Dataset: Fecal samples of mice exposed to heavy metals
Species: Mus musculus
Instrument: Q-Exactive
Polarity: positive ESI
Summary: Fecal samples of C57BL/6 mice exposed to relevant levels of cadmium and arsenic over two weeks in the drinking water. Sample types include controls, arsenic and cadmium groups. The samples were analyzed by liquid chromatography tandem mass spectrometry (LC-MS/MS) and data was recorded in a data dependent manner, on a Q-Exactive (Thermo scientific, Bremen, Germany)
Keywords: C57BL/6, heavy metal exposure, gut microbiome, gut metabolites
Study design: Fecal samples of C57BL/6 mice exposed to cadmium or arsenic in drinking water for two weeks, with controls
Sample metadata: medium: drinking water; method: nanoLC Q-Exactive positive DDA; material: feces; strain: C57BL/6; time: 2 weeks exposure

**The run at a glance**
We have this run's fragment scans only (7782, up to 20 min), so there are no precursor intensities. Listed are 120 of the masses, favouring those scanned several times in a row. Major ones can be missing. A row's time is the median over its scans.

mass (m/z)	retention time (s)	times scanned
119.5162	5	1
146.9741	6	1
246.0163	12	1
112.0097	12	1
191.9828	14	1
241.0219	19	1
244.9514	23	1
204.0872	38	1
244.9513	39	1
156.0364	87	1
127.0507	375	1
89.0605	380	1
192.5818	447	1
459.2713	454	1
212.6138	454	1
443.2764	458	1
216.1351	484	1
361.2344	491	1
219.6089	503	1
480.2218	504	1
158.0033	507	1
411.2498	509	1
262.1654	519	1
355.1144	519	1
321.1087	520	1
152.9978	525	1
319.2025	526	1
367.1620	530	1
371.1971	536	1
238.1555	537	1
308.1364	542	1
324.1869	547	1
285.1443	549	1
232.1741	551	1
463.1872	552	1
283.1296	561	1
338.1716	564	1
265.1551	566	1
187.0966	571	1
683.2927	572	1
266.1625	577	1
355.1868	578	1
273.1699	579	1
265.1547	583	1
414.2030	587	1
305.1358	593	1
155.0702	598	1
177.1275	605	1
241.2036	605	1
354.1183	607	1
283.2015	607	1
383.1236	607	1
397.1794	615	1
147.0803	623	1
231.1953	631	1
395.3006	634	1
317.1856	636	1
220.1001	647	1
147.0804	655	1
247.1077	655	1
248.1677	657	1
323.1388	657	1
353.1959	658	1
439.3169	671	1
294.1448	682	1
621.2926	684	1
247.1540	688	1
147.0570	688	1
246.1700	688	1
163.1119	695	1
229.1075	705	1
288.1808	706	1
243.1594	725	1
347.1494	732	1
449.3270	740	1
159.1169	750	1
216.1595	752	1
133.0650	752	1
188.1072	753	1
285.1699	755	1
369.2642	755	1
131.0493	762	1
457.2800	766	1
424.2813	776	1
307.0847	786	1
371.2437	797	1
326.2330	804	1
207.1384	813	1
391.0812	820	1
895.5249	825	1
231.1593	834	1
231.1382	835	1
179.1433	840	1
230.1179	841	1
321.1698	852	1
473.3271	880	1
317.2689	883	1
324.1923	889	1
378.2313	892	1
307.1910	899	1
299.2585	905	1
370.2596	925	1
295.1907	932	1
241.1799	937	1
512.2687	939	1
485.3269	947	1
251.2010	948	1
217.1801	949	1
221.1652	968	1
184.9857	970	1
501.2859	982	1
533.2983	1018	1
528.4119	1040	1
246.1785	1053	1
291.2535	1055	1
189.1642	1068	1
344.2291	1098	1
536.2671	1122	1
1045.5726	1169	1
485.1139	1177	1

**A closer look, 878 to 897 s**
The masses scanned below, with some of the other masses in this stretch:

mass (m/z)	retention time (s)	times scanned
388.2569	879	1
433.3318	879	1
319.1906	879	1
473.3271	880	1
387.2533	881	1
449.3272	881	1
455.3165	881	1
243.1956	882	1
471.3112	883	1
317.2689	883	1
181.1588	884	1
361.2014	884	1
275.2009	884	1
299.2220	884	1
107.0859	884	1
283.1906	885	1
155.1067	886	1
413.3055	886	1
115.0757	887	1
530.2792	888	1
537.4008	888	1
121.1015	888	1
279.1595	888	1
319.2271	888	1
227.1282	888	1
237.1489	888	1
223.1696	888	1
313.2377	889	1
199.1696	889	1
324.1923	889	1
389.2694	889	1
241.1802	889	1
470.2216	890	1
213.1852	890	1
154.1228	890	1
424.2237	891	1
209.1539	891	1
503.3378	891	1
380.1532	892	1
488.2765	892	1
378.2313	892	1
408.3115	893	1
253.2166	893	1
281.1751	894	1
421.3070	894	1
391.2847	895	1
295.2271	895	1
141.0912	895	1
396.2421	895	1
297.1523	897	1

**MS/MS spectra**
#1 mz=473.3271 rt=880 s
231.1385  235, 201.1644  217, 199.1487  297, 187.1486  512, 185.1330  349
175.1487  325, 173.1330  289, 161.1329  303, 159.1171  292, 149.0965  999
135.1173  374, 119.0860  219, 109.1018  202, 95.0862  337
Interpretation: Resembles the [M+H]+ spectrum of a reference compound (C=C(C)C1CCC2(C(=O)O)CCC3(C)C(CCC4C5(C)CCC(=O)C(C)(C)C5C(O)CC43C)C12, m/z 471.3469); the precursor differs by +O -CH2. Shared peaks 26, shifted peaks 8. That gives C29H44O5 ([M+H]+). The link is tentative.
Peak assignments: 201.1644 C15H21+ | 199.1487 C15H19+ | 187.1486 C14H19+ | 185.1330 C14H17+ | 175.1487 C13H19+ | 173.1330 C13H17+ | 161.1329 C12H17+ | 159.1171 C12H15+ | 149.0965 C10H13O+ | 135.1173 C10H15+ | 119.0860 C9H11+ | 109.1018 C8H13+ | 95.0862 C7H11+

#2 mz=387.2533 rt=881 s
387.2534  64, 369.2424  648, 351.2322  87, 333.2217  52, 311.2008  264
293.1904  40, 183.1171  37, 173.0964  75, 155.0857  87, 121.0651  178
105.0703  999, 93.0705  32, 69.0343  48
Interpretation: Ion formula C24H35O4+; adduct and structure open. Class: Steroids and steroid derivatives.
Peak assignments: 387.2534 C24H35O4+ precursor | 369.2424 C24H33O3+ (H2O lost) | 351.2322 C24H31O2+ (2 H2O lost) | 333.2217 C24H29O+ (3 H2O lost) | 311.2008 C21H27O2+ (C3H8O2 lost) | 293.1904 C21H25O+ | 173.0964 C12H13O+ | 155.0857 C12H11+ | 121.0651 C8H9O+ | 105.0703 C8H9+ | 69.0343 C4H5O+

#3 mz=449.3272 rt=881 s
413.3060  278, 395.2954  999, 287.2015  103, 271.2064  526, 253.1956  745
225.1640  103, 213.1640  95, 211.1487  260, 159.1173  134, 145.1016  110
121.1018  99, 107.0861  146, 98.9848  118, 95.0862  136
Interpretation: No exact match. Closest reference: a known compound, CC(CCC(O)CCO)C1CCC2C3C(O)CC4CC(O)CCC4(C)C3CC(O)C12C ([M+H-H2O]+ 421.3312), shifted by +27.9949 (+CO). 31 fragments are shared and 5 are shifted. That gives C27H45O5+. Treat the relationship as a lead only.
Peak assignments: 413.3060 C27H41O3+ (2 H2O lost) | 395.2954 C27H39O2+ (3 H2O lost) | 287.2015 C19H27O2+ (C8H18O3 lost) | 271.2064 C19H27O+ (C8H18O4 lost) | 225.1640 C17H21+ | 213.1640 C16H21+ | 211.1487 C16H19+ | 159.1173 C12H15+ | 145.1016 C11H13+ | 121.1018 C9H13+ | 107.0861 C8H11+ | 95.0862 C7H11+

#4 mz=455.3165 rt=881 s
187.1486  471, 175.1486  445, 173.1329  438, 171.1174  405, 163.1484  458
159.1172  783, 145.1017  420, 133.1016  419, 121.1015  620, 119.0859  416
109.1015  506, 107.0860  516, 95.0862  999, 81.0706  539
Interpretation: Elutes with scan 1, and the two masses fit one molecule, C29H44O5, as [M+H]+ there and [M+H-H2O]+ here. So this ion is probably C29H43O4+.
Peak assignments: 187.1486 C14H19+ | 175.1486 C13H19+ | 173.1329 C13H17+ | 171.1174 C13H15+ | 163.1484 C12H19+ | 159.1172 C12H15+ | 145.1017 C11H13+ | 133.1016 C10H13+ | 121.1015 C9H13+ | 119.0859 C9H11+ | 109.1015 C8H13+ | 107.0860 C8H11+ | 95.0862 C7H11+ | 81.0706 C6H9+

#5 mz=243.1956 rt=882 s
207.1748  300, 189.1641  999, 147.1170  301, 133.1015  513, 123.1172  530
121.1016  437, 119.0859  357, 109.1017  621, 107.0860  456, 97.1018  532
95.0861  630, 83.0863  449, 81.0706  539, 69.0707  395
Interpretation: Ion formula C14H27O3+; adduct and structure open.
Peak assignments: 207.1748 C14H23O+ (2 H2O lost) | 189.1641 C14H21+ (3 H2O lost) | 147.1170 C11H15+ | 133.1015 C10H13+ | 123.1172 C9H15+ (C5H12O3 lost) | 121.1016 C9H13+ | 119.0859 C9H11+ | 109.1017 C8H13+ (C6H14O3 lost) | 107.0860 C8H11+ | 97.1018 C7H13+ (C7H14O3 lost) | 95.0861 C7H11+ (C7H16O3 lost) | 83.0863 C6H11+ (C8H16O3 lost) | 81.0706 C6H9+ (C8H18O3 lost) | 69.0707 C5H9+ (C9H18O3 lost)

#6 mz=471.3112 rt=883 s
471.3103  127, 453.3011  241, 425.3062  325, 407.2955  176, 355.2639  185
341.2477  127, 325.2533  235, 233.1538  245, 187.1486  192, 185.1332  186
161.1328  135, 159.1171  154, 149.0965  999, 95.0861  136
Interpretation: Ion formula C29H43O5+; adduct and structure open.
Peak assignments: 471.3103 C29H43O5+ precursor | 453.3011 C29H41O4+ (H2O lost) | 425.3062 C28H41O3+ (CH2O2 lost) | 407.2955 C28H39O2+ (CH2O2 + H2O lost) | 355.2639 C24H35O2+ (C5H8O3 lost) | 341.2477 C23H33O2+ (C6H10O3 lost) | 325.2533 C23H33O+ (C6H10O4 lost) | 233.1538 C15H21O2+ | 187.1486 C14H19+ | 185.1332 C14H17+ | 161.1328 C12H17+ | 159.1171 C12H15+ | 149.0965 C10H13O+ | 95.0861 C7H11+

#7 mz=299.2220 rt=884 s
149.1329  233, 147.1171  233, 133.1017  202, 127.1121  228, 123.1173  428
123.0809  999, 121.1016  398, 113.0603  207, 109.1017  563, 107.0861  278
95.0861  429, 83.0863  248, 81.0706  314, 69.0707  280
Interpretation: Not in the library, but it fragments like FA 18:2;O offset by +1.9793 = +O -CH2. 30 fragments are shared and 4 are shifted. Ion C17H31O4+, neutral C17H30O4. Treat the relationship as a lead only.
Peak assignments: 149.1329 C11H17+ (C6H14O4 lost) | 147.1171 C11H15+ | 133.1017 C10H13+ | 123.1173 C9H15+ (C8H16O4 lost) | 123.0809 C8H11O+ (C9H20O3 lost) | 121.1016 C9H13+ (C8H18O4 lost) | 113.0603 C6H9O2+ (C11H22O2 lost) | 109.1017 C8H13+ (C9H18O4 lost) | 107.0861 C8H11+ (C9H20O4 lost) | 95.0861 C7H11+ | 83.0863 C6H11+ | 81.0706 C6H9+ | 69.0707 C5H9+

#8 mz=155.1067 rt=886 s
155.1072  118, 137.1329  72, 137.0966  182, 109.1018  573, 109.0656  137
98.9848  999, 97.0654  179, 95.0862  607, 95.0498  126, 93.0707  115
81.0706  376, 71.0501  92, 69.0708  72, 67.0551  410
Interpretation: Likely formula C9H14O2 ([M+H]+, ion C9H15O2+).
Peak assignments: 155.1072 C9H15O2+ precursor | 137.0966 C9H13O+ (H2O lost) | 109.1018 C8H13+ (CH2O2 lost) | 109.0656 C7H9O+ (C2H6O lost) | 97.0654 C6H9O+ (C3H6O lost) | 95.0862 C7H11+ (C2H4O2 lost) | 95.0498 C6H7O+ (C3H8O lost) | 93.0707 C7H9+ (C2H6O2 lost) | 81.0706 C6H9+ (C3H6O2 lost) | 71.0501 C4H7O+ (C5H8O lost) | 69.0708 C5H9+ (C4H6O2 lost) | 67.0551 C5H7+ (C4H8O2 lost)

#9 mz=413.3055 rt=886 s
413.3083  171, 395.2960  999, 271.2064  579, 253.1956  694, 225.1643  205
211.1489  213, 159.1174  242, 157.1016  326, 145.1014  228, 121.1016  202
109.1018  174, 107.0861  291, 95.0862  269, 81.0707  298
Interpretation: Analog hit: diosgenin | CC1CCC2(OC1)OC1CC3C4CC=C5CC(O)CCC5(C)C4CCC3(C)C1C2C | [M+H-H2O]+ | delta +15.9949 | +O. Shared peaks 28, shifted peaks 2. That gives C27H41O3+. The link is tentative.
Peak assignments: 413.3083 C27H41O3+ precursor | 395.2960 C27H39O2+ (H2O lost) | 271.2064 C19H27O+ (C8H14O2 lost) | 253.1956 C19H25+ (C8H16O3 lost) | 159.1174 C12H15+ | 157.1016 C12H13+ | 145.1014 C11H13+ | 121.1016 C9H13+ | 109.1018 C8H13+ | 107.0861 C8H11+ | 95.0862 C7H11+ | 81.0707 C6H9+

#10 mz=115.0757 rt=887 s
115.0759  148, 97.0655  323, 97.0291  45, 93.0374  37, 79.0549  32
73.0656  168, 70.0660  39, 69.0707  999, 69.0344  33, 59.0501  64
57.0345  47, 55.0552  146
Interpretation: Ion formula C6H11O2+; adduct and structure open.
Peak assignments: 115.0759 C6H11O2+ precursor | 97.0655 C6H9O+ (H2O lost) | 73.0656 C4H9O+ (C2H2O lost) | 69.0707 C5H9+ (CH2O2 lost) | 59.0501 C3H7O+ (C3H4O lost) | 57.0345 C3H5O+ (C3H6O lost) | 55.0552 C4H7+ (C2H4O2 lost)

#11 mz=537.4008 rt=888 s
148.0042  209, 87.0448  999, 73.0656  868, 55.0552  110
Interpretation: Fragments with one fitting formula: 87.0448 C4H7O2+, 73.0656 C4H9O+.

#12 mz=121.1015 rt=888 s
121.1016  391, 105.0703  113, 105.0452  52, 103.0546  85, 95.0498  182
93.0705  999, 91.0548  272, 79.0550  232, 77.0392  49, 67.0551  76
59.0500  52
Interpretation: Ion formula C9H13+; adduct and structure open.
Chance of each structure for C9H14O [M+H-H2O]+: 2-methylocta-3,5,7-trien-2-ol, C=CC=CC=CC(C)(C)O 6% | nona-3,5,7-trien-2-ol, CC=CC=CC=CC(C)O 6% | 2,6-dimethylhept-5-en-3-yn-2-ol, CC(C)=CC#CC(C)(C)O 4% | none of these 84%
Peak assignments: 121.1016 C9H13+ precursor | 105.0703 C8H9+ (CH4 lost) | 93.0705 C7H9+ (C2H4 lost) | 91.0548 C7H7+ (C2H6 lost) | 79.0550 C6H7+ (C3H6 lost) | 77.0392 C6H5+ (C3H8 lost) | 67.0551 C5H7+ (C4H6 lost)

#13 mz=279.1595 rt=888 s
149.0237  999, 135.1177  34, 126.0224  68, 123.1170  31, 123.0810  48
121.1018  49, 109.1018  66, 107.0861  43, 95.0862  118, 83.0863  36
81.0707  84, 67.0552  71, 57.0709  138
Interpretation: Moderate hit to Dibutyl phthalate, CCCCOC(=O)c1ccccc1C(=O)OCCCC; C16H22O4 as [M+H]+. The formula is firmer than the structure. Compound class: Benzenoids / Benzene and substituted derivatives.
Peak assignments: 149.0237 C8H5O3+ (C8H18O lost) | 135.1177 C10H15+ (C6H8O4 lost) | 123.1170 C9H15+ (C7H8O4 lost) | 123.0810 C8H11O+ (C8H12O3 lost) | 121.1018 C9H13+ (C7H10O4 lost) | 109.1018 C8H13+ (C8H10O4 lost) | 95.0862 C7H11+ (C9H12O4 lost) | 81.0707 C6H9+ (C10H14O4 lost) | 67.0552 C5H7+

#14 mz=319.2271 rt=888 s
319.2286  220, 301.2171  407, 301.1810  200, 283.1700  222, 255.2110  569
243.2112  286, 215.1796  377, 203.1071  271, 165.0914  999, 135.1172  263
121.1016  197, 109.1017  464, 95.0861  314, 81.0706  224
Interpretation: Ion formula C20H31O3+; adduct and structure open.
Peak assignments: 319.2286 C20H31O3+ precursor | 301.2171 C20H29O2+ (H2O lost) | 255.2110 C19H27+ (CH2O2 + H2O lost) | 243.2112 C18H27+ (C2H4O3 lost) | 215.1796 C16H23+ (C4H8O3 lost) | 203.1071 C13H15O2+ (C7H16O lost) | 165.0914 C10H13O2+ (C10H18O lost) | 135.1172 C10H15+ (C10H16O3 lost) | 121.1016 C9H13+ (C11H18O3 lost) | 109.1017 C8H13+ | 95.0861 C7H11+ | 81.0706 C6H9+

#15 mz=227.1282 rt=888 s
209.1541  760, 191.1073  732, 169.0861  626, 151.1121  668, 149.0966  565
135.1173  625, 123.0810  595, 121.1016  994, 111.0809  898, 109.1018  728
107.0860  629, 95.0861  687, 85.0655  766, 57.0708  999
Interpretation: Likely formula C12H18O4 ([M+H]+, ion C12H19O4+).
Peak assignments: 191.1073 C12H15O2+ (2 H2O lost) | 169.0861 C9H13O3+ (C3H6O lost) | 151.1121 C10H15O+ (C2H4O3 lost) | 149.0966 C10H13O+ (C2H6O3 lost) | 135.1173 C10H15+ (C2H4O4 lost) | 123.0810 C8H11O+ (C4H8O3 lost) | 121.1016 C9H13+ (C3H6O4 lost) | 111.0809 C7H11O+ (C5H8O3 lost) | 109.1018 C8H13+ (C4H6O4 lost) | 107.0860 C8H11+ (C4H8O4 lost) | 95.0861 C7H11+ (C5H8O4 lost) | 85.0655 C5H9O+ (C7H10O3 lost) | 57.0708 C4H9+ (C8H10O4 lost)

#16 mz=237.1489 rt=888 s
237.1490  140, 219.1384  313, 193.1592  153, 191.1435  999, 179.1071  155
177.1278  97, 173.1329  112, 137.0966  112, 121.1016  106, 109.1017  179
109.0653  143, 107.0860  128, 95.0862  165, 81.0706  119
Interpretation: Likely formula C14H20O3 ([M+H]+, ion C14H21O3+).
Peak assignments: 237.1490 C14H21O3+ precursor | 219.1384 C14H19O2+ (H2O lost) | 193.1592 C13H21O+ (CO2 lost) | 191.1435 C13H19O+ (CH2O2 lost) | 179.1071 C11H15O2+ (C3H6O lost) | 177.1278 C12H17O+ (C2H4O2 lost) | 173.1329 C13H17+ (CH2O2 + H2O lost) | 137.0966 C9H13O+ (C5H8O2 lost) | 121.1016 C9H13+ (C5H8O3 lost) | 109.1017 C8H13+ (C6H8O3 lost) | 109.0653 C7H9O+ (C7H12O2 lost) | 107.0860 C8H11+ (C6H10O3 lost) | 95.0862 C7H11+ (C7H10O3 lost) | 81.0706 C6H9+ (C8H12O3 lost)

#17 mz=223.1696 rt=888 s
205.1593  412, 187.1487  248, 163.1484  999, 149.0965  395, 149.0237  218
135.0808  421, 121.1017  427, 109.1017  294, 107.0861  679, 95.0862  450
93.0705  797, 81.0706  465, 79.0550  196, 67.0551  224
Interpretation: Ion formula C14H23O2+; adduct and structure open.
Peak assignments: 205.1593 C14H21O+ (H2O lost) | 187.1487 C14H19+ (2 H2O lost) | 163.1484 C12H19+ (C2H4O2 lost) | 149.0965 C10H13O+ (C4H10O lost) | 135.0808 C9H11O+ (C5H12O lost) | 121.1017 C9H13+ (C5H10O2 lost) | 109.1017 C8H13+ (C6H10O2 lost) | 107.0861 C8H11+ (C6H12O2 lost) | 95.0862 C7H11+ (C7H12O2 lost) | 93.0705 C7H9+ (C7H14O2 lost) | 81.0706 C6H9+ (C8H14O2 lost) | 79.0550 C6H7+ (C8H16O2 lost) | 67.0551 C5H7+ (C9H16O2 lost)

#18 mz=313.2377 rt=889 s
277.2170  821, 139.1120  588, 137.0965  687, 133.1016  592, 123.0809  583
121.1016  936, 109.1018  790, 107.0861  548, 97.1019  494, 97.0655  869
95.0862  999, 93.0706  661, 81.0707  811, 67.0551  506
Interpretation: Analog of FA 18:1;O2; mass difference -2.0157, -H2. (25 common, 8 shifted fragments) That gives C18H32O4 ([M+H]+). Reads as two fewer hydrogens (one more ring or double bond). The link is tentative.
Peak assignments: 277.2170 C18H29O2+ (2 H2O lost) | 139.1120 C9H15O+ (C9H18O3 lost) | 137.0965 C9H13O+ (C9H20O3 lost) | 133.1016 C10H13+ | 123.0809 C8H11O+ (C10H22O3 lost) | 121.1016 C9H13+ (C9H20O4 lost) | 109.1018 C8H13+ | 107.0861 C8H11+ | 97.1019 C7H13+ | 97.0655 C6H9O+ | 95.0862 C7H11+ | 93.0706 C7H9+ | 81.0707 C6H9+ | 67.0551 C5H7+

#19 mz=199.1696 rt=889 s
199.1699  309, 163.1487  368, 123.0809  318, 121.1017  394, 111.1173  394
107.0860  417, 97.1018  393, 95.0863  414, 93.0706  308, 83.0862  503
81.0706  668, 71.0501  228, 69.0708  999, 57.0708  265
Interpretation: Likely formula C12H22O2 ([M+H]+, ion C12H23O2+).
Peak assignments: 199.1699 C12H23O2+ precursor | 163.1487 C12H19+ (2 H2O lost) | 121.1017 C9H13+ | 111.1173 C8H15+ (C4H8O2 lost) | 107.0860 C8H11+ | 97.1018 C7H13+ (C5H10O2 lost) | 95.0863 C7H11+ (C5H12O2 lost) | 93.0706 C7H9+ | 83.0862 C6H11+ (C6H12O2 lost) | 81.0706 C6H9+ (C6H14O2 lost) | 71.0501 C4H7O+ (C8H16O lost) | 69.0708 C5H9+ (C7H14O2 lost) | 57.0708 C4H9+ (C8H14O2 lost)

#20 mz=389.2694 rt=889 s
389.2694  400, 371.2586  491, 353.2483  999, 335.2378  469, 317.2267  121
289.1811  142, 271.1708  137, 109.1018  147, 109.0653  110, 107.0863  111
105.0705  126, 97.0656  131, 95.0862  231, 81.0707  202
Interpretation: Ion formula C24H37O4+; adduct and structure open.
Chance of each structure for C24H36O4 [M+H]+: 7alpha-hydroxy-3-oxochol-4-en-24-oate, CC(CCC(=O)O)C1CCC2C3C(O)CC4=CC(=O)CCC4(C)C3CCC12C 6% | 6beta-Hydroxy-3-oxochol-4-en-24-oic Acid, CC(CCC(=O)O)C1CCC2C3CC(O)C4=CC(=O)CCC4(C)C3CCC12C 4% | none of these 90%
Peak assignments: 389.2694 C24H37O4+ precursor | 371.2586 C24H35O3+ (H2O lost) | 353.2483 C24H33O2+ (2 H2O lost) | 335.2378 C24H31O+ (3 H2O lost) | 317.2267 C24H29+ | 289.1811 C18H25O3+ (C6H12O lost) | 271.1708 C18H23O2+ (C6H14O2 lost) | 109.1018 C8H13+ | 109.0653 C7H9O+ | 107.0863 C8H11+ | 105.0705 C8H9+ | 97.0656 C6H9O+ | 95.0862 C7H11+ | 81.0707 C6H9+

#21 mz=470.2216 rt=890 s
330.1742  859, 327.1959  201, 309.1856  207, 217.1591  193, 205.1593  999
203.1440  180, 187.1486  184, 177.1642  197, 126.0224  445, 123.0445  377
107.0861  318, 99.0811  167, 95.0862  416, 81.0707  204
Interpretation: Ion formula probably C23H36NO7S+.
Peak assignments: 330.1742 C16H28NO4S+ (C7H8O3 lost) | 327.1959 C21H27O3+ | 309.1856 C21H25O2+ | 217.1591 C15H21O+ | 205.1593 C14H21O+ | 203.1440 C14H19O+ | 187.1486 C14H19+ | 177.1642 C13H21+ | 126.0224 C2H8NO3S+ | 123.0445 C7H7O2+ | 107.0861 C8H11+ | 99.0811 C6H11O+ | 95.0862 C7H11+ | 81.0707 C6H9+

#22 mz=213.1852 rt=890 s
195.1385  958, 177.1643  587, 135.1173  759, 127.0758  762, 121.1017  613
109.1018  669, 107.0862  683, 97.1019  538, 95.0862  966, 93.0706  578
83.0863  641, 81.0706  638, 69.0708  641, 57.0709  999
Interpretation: Likely formula C13H24O2 ([M+H]+, ion C13H25O2+).
Peak assignments: 177.1643 C13H21+ (2 H2O lost) | 135.1173 C10H15+ | 127.0758 C7H11O2+ (C6H14 lost) | 109.1018 C8H13+ (C5H12O2 lost) | 107.0862 C8H11+ | 97.1019 C7H13+ (C6H12O2 lost) | 95.0862 C7H11+ (C6H14O2 lost) | 93.0706 C7H9+ | 83.0863 C6H11+ (C7H14O2 lost) | 81.0706 C6H9+ (C7H16O2 lost) | 69.0708 C5H9+ (C8H16O2 lost) | 57.0709 C4H9+ (C9H16O2 lost)

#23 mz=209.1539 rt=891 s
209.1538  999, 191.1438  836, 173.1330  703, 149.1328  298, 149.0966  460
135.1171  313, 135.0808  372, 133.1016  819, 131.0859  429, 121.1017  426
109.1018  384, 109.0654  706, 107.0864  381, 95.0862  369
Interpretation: Ion formula C13H21O2+; adduct and structure open.
Peak assignments: 209.1538 C13H21O2+ precursor | 191.1438 C13H19O+ (H2O lost) | 173.1330 C13H17+ (2 H2O lost) | 149.1328 C11H17+ (C2H4O2 lost) | 149.0966 C10H13O+ (C3H8O lost) | 135.1171 C10H15+ (C3H6O2 lost) | 135.0808 C9H11O+ (C4H10O lost) | 133.1016 C10H13+ (C3H8O2 lost) | 131.0859 C10H11+ | 121.1017 C9H13+ (C4H8O2 lost) | 109.1018 C8H13+ (C5H8O2 lost) | 109.0654 C7H9O+ (C6H12O lost) | 107.0864 C8H11+ (C5H10O2 lost) | 95.0862 C7H11+ (C6H10O2 lost)

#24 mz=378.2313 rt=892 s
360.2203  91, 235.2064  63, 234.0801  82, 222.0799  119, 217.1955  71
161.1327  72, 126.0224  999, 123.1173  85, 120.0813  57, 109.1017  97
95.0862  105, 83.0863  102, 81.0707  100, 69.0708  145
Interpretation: Tentatively the lipid FA 16:1;O amide of taurine (C18H35NO5S, [M+H]+).
Peak assignments: 360.2203 C18H34NO4S+ (H2O lost) | 235.2064 C16H27O+ | 234.0801 C9H16NO4S+ (C9H20O lost) | 222.0799 C8H16NO4S+ (C10H20O lost) | 217.1955 C16H25+ | 161.1327 C12H17+ | 126.0224 C2H8NO3S+ | 123.1173 C9H15+ | 120.0813 C8H10N+ | 109.1017 C8H13+ | 95.0862 C7H11+ | 83.0863 C6H11+ | 81.0707 C6H9+ | 69.0708 C5H9+

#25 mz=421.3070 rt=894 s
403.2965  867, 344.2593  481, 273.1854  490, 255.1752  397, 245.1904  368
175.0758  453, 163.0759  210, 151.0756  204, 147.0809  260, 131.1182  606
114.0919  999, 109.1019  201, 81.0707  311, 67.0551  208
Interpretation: Likely formula C24H40N2O4 ([M+H]+, ion C24H41N2O4+).
Peak assignments: 403.2965 C24H39N2O3+ (H2O lost) | 344.2593 C22H34NO2+ (C2H7NO2 lost) | 273.1854 C18H25O2+ (C6H16N2O2 lost) | 245.1904 C17H25O+ (C7H16N2O3 lost) | 175.0758 C11H11O2+ | 163.0759 C10H11O2+ | 151.0756 C9H11O2+ | 147.0809 C10H11O+ | 131.1182 C6H15N2O+ | 114.0919 C6H12NO+ | 109.1019 C8H13+ | 81.0707 C6H9+ | 67.0551 C5H7+

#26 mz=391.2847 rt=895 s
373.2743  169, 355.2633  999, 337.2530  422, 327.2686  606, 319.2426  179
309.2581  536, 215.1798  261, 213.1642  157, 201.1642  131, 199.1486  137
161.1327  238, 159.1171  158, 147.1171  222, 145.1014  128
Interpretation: [M+H]+, C24H38O4, CC(CCC(=O)O)C1CCC2C3CCC4CC(O)CCC4(C)C3CC(=O)C12C, 12-Ketolithocholic acid [level 2].
Peak assignments: 373.2743 C24H37O3+ (H2O lost) | 355.2633 C24H35O2+ (2 H2O lost) | 337.2530 C24H33O+ (3 H2O lost) | 327.2686 C23H35O+ (CH2O2 + H2O lost) | 319.2426 C24H31+ | 309.2581 C23H33+ | 215.1798 C16H23+ (C8H16O4 lost) | 213.1642 C16H21+ (C8H18O4 lost) | 201.1642 C15H21+ (C9H18O4 lost) | 199.1486 C15H19+ (C9H20O4 lost) | 161.1327 C12H17+ | 159.1171 C12H15+ | 147.1171 C11H15+ | 145.1014 C11H13+

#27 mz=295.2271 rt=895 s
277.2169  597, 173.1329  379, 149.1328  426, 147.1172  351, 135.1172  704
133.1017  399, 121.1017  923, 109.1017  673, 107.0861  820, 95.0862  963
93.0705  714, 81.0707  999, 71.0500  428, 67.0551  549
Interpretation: Ion formula C18H31O3+; adduct and structure open.
Peak assignments: 277.2169 C18H29O2+ (H2O lost) | 149.1328 C11H17+ (C7H14O3 lost) | 147.1172 C11H15+ (C7H16O3 lost) | 135.1172 C10H15+ (C8H16O3 lost) | 133.1017 C10H13+ (C8H18O3 lost) | 121.1017 C9H13+ (C9H18O3 lost) | 109.1017 C8H13+ (C10H18O3 lost) | 107.0861 C8H11+ (C10H20O3 lost) | 95.0862 C7H11+ | 93.0705 C7H9+ | 81.0707 C6H9+ | 71.0500 C4H7O+ | 67.0551 C5H7+

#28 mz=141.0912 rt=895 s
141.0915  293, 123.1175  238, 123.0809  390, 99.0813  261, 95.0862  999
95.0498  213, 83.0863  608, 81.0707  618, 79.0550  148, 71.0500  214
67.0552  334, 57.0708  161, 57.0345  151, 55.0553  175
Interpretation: Likely formula C8H12O2 ([M+H]+, ion C8H13O2+).
Peak assignments: 141.0915 C8H13O2+ precursor | 123.0809 C8H11O+ (H2O lost) | 99.0813 C6H11O+ (C2H2O lost) | 95.0862 C7H11+ (CH2O2 lost) | 95.0498 C6H7O+ (C2H6O lost) | 83.0863 C6H11+ (C2H2O2 lost) | 81.0707 C6H9+ (C2H4O2 lost) | 79.0550 C6H7+ (C2H6O2 lost) | 71.0500 C4H7O+ (C4H6O lost) | 67.0552 C5H7+ (C3H6O2 lost) | 57.0708 C4H9+ (C4H4O2 lost) | 57.0345 C3H5O+ (C5H8O lost) | 55.0553 C4H7+ (C4H6O2 lost)

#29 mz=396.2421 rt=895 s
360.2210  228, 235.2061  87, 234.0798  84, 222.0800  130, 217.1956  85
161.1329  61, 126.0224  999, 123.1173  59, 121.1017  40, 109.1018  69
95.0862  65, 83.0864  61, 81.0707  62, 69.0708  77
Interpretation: Likely formula C18H37NO6S ([M+H]+, ion C18H38NO6S+). Class: Fatty Acyls.
Chance of each structure for C18H37NO6S [M+H]+: O=C(CCCCCCCCC(O)CCCCCCO)NCCS(=O)(=O)O (in silico) 13% | CCCCCCCCCC(O)(CO)CCC(C)C(=O)NCCS(=O)(=O)O (in silico) 3% | none of these 84%
Peak assignments: 360.2210 C18H34NO4S+ (2 H2O lost) | 235.2061 C16H27O+ | 222.0800 C8H16NO4S+ (C10H22O2 lost) | 217.1956 C16H25+ | 161.1329 C12H17+ | 126.0224 C2H8NO3S+ | 123.1173 C9H15+ | 121.1017 C9H13+ | 109.1018 C8H13+ | 95.0862 C7H11+ | 83.0864 C6H11+ | 81.0707 C6H9+ | 69.0708 C5H9+

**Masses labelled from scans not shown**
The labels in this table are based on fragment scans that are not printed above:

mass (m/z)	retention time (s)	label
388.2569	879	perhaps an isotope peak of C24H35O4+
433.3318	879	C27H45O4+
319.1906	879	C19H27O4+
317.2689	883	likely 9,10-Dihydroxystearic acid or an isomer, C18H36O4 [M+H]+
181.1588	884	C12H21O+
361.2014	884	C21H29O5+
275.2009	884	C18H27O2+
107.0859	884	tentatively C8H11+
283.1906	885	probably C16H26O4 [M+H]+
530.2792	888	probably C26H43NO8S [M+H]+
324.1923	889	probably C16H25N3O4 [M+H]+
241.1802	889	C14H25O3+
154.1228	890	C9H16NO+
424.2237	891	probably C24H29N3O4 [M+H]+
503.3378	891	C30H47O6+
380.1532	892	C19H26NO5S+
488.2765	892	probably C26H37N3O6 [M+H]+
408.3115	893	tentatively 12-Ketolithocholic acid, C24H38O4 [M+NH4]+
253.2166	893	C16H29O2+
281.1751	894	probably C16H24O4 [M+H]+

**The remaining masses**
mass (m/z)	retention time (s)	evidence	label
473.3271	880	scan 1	probably C29H44O5 [M+H]+
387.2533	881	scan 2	C24H35O4+
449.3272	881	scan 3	C27H45O5+
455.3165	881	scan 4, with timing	probably [M+H-H2O]+ of the molecule that gives 473.3271 (C29H44O5)
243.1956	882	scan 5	C14H27O3+
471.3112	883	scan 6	C29H43O5+
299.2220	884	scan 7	C17H31O4+
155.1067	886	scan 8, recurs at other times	probably C9H14O2 [M+H]+ (perhaps background, or a peak's tail)
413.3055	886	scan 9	C27H41O3+
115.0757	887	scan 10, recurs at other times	C6H11O2+ (perhaps background, or a peak's tail)
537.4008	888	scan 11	unlabelled
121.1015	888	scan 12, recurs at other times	C9H13+ (perhaps background, or a peak's tail)
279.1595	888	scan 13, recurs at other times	tentatively Dibutyl phthalate or an isomer, C16H22O4 [M+H]+, usually a lab contaminant (perhaps background, or a peak's tail)
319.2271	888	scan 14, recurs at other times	C20H31O3+ (perhaps background, or a peak's tail)
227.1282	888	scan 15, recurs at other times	probably C12H18O4 [M+H]+ (perhaps background, or a peak's tail)
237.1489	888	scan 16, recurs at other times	probably C14H20O3 [M+H]+ (perhaps background, or a peak's tail)
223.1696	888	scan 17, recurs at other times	C14H23O2+ (perhaps background, or a peak's tail)
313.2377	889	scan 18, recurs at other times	probably C18H32O4 [M+H]+ (perhaps background, or a peak's tail)
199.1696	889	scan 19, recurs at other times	probably C12H22O2 [M+H]+ (perhaps background, or a peak's tail)
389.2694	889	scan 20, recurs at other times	C24H37O4+ (perhaps background, or a peak's tail)
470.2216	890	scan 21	tentatively C23H36NO7S+
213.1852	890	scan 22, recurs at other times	probably C13H24O2 [M+H]+ (perhaps background, or a peak's tail)
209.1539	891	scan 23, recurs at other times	C13H21O2+ (perhaps background, or a peak's tail)
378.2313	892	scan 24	tentatively FA 16:1;O amide of taurine, C18H35NO5S [M+H]+
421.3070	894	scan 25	probably C24H40N2O4 [M+H]+
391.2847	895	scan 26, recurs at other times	putatively 12-Ketolithocholic acid, C24H38O4 [M+H]+ (perhaps background, or a peak's tail)
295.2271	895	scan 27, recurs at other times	C18H31O3+ (perhaps background, or a peak's tail)
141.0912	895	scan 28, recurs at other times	probably C8H12O2 [M+H]+ (perhaps background, or a peak's tail)
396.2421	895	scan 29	probably C18H37NO6S [M+H]+
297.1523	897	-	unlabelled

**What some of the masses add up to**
- At 880 s, 2 masses probably come from one molecule, C29H44O5: 473.3271 [M+H]+ and 455.3165 [M+H-H2O]+.